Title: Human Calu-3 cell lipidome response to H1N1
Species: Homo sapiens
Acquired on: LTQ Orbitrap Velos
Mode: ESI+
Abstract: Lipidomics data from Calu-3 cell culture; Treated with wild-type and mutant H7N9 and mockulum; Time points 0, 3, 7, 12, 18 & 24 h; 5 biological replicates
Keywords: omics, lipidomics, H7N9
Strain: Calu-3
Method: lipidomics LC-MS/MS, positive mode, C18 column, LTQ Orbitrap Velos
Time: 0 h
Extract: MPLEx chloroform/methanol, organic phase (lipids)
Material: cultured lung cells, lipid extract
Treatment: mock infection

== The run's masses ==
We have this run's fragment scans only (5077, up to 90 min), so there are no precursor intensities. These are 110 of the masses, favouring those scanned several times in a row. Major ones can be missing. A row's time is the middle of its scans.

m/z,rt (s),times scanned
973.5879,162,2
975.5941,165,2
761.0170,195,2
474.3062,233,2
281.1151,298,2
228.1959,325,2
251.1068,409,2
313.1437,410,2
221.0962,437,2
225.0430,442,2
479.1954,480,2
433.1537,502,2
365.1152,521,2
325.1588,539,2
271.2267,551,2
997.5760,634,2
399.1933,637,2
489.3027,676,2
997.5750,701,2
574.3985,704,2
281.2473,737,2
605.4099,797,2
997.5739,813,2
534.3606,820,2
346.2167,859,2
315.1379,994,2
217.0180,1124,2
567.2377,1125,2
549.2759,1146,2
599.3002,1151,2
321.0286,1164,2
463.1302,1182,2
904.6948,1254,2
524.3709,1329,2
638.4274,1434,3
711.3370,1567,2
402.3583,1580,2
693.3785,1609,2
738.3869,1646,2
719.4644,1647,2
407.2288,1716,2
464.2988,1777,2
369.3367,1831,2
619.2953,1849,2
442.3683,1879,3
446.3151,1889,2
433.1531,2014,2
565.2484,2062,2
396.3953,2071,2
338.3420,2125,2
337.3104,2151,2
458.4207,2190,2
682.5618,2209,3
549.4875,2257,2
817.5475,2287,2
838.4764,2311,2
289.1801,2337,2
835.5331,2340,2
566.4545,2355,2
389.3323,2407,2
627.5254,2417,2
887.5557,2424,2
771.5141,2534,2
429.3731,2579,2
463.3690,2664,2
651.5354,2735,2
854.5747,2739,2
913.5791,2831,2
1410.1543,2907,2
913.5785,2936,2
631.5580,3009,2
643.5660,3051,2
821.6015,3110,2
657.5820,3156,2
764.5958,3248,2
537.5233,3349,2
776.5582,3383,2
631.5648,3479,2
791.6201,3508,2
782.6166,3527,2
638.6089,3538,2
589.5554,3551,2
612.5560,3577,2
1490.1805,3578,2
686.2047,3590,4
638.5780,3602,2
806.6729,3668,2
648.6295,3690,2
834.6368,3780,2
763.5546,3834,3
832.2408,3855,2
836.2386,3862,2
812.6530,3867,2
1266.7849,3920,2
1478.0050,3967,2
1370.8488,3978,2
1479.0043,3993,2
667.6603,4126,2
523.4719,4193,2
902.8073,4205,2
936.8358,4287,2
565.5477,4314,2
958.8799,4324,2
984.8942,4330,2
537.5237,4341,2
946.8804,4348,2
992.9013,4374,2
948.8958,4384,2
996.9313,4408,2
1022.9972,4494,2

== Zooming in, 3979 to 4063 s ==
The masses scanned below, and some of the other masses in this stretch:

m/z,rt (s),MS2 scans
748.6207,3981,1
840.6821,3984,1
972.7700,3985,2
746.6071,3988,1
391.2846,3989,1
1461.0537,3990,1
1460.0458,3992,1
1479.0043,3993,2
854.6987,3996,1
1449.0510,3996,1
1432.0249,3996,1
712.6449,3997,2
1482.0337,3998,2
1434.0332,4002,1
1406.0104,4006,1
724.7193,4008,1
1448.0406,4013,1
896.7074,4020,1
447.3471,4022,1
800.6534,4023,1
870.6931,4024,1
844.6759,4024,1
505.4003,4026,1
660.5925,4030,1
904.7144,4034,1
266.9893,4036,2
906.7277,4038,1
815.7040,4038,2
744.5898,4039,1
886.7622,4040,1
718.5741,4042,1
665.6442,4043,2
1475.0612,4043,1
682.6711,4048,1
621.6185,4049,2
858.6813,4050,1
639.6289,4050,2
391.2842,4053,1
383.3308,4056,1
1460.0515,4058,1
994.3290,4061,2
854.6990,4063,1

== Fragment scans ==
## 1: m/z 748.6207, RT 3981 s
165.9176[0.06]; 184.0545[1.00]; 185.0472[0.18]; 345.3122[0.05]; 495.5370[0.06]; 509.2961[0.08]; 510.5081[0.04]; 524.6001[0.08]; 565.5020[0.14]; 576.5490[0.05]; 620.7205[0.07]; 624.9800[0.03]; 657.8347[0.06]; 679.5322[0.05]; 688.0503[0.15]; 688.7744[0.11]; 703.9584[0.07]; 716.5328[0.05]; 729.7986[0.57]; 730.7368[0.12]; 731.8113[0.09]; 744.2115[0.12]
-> Ion formula probably C42H87NO7P+.

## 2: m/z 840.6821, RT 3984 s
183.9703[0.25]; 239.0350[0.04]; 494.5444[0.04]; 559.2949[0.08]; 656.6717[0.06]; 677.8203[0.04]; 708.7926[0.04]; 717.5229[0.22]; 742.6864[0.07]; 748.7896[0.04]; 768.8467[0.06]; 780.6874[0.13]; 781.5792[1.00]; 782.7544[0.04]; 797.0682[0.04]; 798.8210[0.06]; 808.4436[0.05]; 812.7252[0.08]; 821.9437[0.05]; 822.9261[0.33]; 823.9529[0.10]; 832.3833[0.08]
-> Ion formula probably C49H95NO7P+. This scan alone may not settle the call.

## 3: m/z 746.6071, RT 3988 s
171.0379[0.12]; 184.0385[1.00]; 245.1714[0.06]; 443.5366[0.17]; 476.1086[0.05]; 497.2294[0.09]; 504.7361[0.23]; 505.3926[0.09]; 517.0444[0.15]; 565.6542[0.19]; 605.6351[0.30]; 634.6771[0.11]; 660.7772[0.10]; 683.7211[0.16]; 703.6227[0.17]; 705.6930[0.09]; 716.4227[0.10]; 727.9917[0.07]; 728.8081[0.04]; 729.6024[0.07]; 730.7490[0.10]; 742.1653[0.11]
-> Ion formula probably C42H85NO7P+. This scan alone may not settle the call.

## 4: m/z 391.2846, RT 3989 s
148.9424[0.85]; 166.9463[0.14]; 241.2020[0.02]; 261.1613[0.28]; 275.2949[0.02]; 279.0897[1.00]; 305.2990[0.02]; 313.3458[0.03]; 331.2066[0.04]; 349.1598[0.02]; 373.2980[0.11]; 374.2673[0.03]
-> Ion formula probably C24H39O4+. This scan alone may not settle the call. Some main peaks are unassigned, so the spectrum may be mixed.

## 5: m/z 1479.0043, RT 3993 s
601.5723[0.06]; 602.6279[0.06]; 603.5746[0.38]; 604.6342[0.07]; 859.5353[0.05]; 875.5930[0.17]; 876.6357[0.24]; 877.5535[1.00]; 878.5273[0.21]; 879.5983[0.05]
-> Ion formula probably C81H148NaO17P2+. What was isolated is the M+1 isotope of that ion.

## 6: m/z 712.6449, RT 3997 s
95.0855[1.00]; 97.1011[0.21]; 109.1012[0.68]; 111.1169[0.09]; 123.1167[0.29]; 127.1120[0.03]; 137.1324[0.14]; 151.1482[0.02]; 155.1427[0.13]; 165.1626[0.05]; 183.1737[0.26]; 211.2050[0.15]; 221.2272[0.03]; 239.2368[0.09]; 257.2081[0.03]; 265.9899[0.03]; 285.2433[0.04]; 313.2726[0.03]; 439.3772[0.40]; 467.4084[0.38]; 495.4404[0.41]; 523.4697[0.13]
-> [M+NH4]+ of TG 40:0, C43H82O6 (rule-based lipid annotation).
Peak formulas, by exact mass: 523.4697 C33H63O4+; 495.4404 C31H59O4+; 467.4084 C29H55O4+; 439.3772 C27H51O4+; 239.2368 C16H31O+; 211.2050 C14H27O+; 183.1737 C12H23O+; 155.1427 C10H19O+; 137.1324 C10H17+; 123.1167 C9H15+; 111.1169 C8H15+; 109.1012 C8H13+; 97.1011 C7H13+; 95.0855 C7H11+

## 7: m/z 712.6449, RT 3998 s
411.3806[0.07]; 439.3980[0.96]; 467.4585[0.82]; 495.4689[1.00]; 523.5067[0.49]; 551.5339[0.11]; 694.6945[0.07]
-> Ion formula C43H86NO6+; adduct and structure open. This scan alone may not settle the call.

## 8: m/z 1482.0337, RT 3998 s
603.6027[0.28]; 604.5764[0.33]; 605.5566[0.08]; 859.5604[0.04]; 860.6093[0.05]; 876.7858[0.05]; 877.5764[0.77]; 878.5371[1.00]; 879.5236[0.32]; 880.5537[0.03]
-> Ion formula probably C81H150NaO17P2+. What was isolated is the M+2 isotope of that ion.

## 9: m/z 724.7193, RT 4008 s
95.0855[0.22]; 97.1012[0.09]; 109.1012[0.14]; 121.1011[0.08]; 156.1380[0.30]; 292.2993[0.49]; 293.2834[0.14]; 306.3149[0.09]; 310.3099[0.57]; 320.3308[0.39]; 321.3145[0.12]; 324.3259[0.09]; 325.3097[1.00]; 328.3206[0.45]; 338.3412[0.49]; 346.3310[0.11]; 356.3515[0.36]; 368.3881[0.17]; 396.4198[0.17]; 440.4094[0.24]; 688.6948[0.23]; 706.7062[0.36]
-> C46H94NO4+; most likely C46H93NO4 as [M+H]+. No structure assigned. Class: Sphingolipids.
Peak formulas, by exact mass: 706.7062 C46H92NO3+ (loss of H2O); 688.6948 C46H90NO2+ (loss of 2 H2O); 440.4094 C27H54NO3+; 396.4198 C26H54NO+; 368.3881 C24H50NO+; 356.3515 C22H46NO2+; 346.3310 C20H44NO3+; 338.3412 C22H44NO+; 328.3206 C20H42NO2+; 325.3097 C21H41O2+; 324.3259 C21H42NO+; 321.3145 C22H41O+; 320.3308 C22H42N+; 310.3099 C20H40NO+; 306.3149 C21H40N+; 293.2834 C20H37O+; 292.2993 C20H38N+; 156.1380 C9H18NO+; 121.1011 C9H13+; 109.1012 C8H13+; 97.1012 C7H13+; 95.0855 C7H11+

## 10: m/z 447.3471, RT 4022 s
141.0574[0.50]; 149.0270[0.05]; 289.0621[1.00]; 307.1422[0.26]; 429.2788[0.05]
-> Ion formula probably C28H47O4+. This ion alone may not settle the call. Some main peaks are unassigned, so the spectrum may be mixed.

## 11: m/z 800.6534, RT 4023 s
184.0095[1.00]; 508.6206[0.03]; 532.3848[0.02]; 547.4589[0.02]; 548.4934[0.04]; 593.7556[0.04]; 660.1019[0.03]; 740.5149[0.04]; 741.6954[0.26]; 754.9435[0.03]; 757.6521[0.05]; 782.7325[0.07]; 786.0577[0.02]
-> Ion formula probably C46H91NO7P+. This scan alone may not settle the call. Some main peaks are unassigned, so the spectrum may be mixed.

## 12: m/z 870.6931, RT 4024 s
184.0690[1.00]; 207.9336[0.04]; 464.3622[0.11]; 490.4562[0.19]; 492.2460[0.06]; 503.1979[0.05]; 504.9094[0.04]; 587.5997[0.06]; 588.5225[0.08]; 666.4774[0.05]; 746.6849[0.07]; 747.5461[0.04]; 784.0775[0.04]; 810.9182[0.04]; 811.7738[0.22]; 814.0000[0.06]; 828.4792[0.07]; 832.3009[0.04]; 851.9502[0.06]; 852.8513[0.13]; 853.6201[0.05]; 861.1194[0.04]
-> Ion formula probably C50H97NO8P+.

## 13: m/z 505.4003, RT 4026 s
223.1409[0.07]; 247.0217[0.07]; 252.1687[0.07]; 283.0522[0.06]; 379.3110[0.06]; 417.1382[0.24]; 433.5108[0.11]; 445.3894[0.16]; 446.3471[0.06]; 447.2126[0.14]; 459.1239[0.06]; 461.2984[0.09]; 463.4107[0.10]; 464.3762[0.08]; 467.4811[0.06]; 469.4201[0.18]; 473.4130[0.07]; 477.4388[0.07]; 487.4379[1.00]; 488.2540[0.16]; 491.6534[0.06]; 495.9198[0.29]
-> Ion formula probably C30H53N2O4+. This scan alone may not settle the call.

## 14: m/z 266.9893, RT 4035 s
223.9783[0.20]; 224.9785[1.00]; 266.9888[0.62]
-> Reads as inorganic or metal-containing ion.

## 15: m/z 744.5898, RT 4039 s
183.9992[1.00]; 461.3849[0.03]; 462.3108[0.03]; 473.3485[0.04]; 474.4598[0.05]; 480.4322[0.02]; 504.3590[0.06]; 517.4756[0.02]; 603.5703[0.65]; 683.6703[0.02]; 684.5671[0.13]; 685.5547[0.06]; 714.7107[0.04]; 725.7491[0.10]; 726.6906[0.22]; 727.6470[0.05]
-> Ion formula probably C42H83NO7P+.

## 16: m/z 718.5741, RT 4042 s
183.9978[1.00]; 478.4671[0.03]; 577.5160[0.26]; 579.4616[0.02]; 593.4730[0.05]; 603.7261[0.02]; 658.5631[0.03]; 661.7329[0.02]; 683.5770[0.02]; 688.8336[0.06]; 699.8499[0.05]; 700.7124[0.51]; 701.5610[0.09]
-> Ion formula probably C40H81NO7P+. This scan alone may not settle the call.

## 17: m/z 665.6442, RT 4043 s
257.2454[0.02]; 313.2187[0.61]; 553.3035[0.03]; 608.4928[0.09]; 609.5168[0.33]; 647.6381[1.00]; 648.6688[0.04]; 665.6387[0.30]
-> Reads as inorganic or metal-containing ion.

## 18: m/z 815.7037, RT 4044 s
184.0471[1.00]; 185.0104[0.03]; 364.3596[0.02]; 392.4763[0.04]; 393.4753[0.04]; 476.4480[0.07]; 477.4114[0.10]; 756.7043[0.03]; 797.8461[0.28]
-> Ion formula probably C47H96N2O6P+. This scan alone may not settle the call.

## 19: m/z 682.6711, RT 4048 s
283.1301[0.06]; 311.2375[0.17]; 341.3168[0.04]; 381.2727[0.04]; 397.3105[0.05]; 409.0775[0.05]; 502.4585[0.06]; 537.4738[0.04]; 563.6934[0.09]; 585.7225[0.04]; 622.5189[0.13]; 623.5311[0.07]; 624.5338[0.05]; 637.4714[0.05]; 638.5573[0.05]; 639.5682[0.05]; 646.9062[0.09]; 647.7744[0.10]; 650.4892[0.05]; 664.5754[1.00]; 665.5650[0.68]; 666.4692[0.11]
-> Ion formula probably C43H88NO4+. This scan alone may not settle the call.

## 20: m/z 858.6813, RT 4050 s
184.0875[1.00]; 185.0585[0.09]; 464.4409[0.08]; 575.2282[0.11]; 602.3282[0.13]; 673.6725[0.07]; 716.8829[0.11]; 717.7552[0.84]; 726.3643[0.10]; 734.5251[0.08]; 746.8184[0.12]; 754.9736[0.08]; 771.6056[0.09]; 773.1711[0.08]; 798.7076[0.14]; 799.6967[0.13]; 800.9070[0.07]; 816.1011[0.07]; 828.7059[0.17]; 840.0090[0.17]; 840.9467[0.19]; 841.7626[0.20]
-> Ion formula probably C50H93NNaO8+. This ion alone may not settle the call.

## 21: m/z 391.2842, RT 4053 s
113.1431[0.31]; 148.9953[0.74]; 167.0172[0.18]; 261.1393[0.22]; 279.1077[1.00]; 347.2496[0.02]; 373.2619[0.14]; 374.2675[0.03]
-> Ion formula probably C24H39O4+. This scan alone may not settle the call. Some main peaks are unassigned, so the spectrum may be mixed.

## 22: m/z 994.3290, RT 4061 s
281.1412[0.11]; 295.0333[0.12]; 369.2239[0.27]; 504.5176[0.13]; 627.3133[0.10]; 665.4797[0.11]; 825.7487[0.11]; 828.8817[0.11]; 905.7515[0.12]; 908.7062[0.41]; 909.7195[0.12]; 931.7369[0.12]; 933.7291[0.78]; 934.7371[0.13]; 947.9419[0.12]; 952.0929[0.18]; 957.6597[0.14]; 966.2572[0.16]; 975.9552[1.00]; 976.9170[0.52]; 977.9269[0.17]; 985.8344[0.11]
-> Reads as siloxane background ion. This scan alone may not settle the call.

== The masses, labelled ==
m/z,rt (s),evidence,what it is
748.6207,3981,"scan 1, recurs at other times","tentatively C42H87NO7P+ (perhaps background, or a peak's tail)"
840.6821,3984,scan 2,tentatively C49H95NO7P+
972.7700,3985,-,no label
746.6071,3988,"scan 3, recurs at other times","tentatively C42H85NO7P+ (perhaps background, or a peak's tail)"
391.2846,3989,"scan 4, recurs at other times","tentatively C24H39O4+ (the spectrum may be mixed) (perhaps background, or a peak's tail)"
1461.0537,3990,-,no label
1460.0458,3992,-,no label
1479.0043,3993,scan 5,perhaps an isotope peak of C81H148NaO17P2+
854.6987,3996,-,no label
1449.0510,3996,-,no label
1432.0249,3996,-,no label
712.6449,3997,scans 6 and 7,"TG 40:0, C43H82O6 [M+NH4]+"
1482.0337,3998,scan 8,perhaps an isotope peak of C81H150NaO17P2+
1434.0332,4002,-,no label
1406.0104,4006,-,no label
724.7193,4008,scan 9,probably C46H93NO4 [M+H]+
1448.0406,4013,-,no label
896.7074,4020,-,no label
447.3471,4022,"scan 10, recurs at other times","tentatively C28H47O4+ (the spectrum may be mixed) (perhaps background, or a peak's tail)"
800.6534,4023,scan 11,tentatively C46H91NO7P+ (the spectrum may be mixed)
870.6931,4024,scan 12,tentatively C50H97NO8P+
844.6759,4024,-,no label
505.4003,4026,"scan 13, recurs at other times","tentatively C30H53N2O4+ (perhaps background, or a peak's tail)"
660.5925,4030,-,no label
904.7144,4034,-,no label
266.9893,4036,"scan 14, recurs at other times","probably an inorganic or metal-containing ion (perhaps background, or a peak's tail)"
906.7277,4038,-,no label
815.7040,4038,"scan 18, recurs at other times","tentatively C47H96N2O6P+ (perhaps background, or a peak's tail)"
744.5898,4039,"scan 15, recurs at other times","tentatively C42H83NO7P+ (perhaps background, or a peak's tail)"
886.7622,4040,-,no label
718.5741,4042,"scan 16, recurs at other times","tentatively C40H81NO7P+ (perhaps background, or a peak's tail)"
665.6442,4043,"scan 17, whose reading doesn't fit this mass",no label
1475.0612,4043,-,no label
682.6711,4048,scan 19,tentatively C43H88NO4+
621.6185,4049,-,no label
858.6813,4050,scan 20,tentatively C50H93NNaO8+
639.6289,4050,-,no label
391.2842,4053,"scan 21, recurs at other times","tentatively C24H39O4+ (the spectrum may be mixed) (perhaps background, or a peak's tail)"
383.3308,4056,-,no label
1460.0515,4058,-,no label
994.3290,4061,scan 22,probably a siloxane background ion
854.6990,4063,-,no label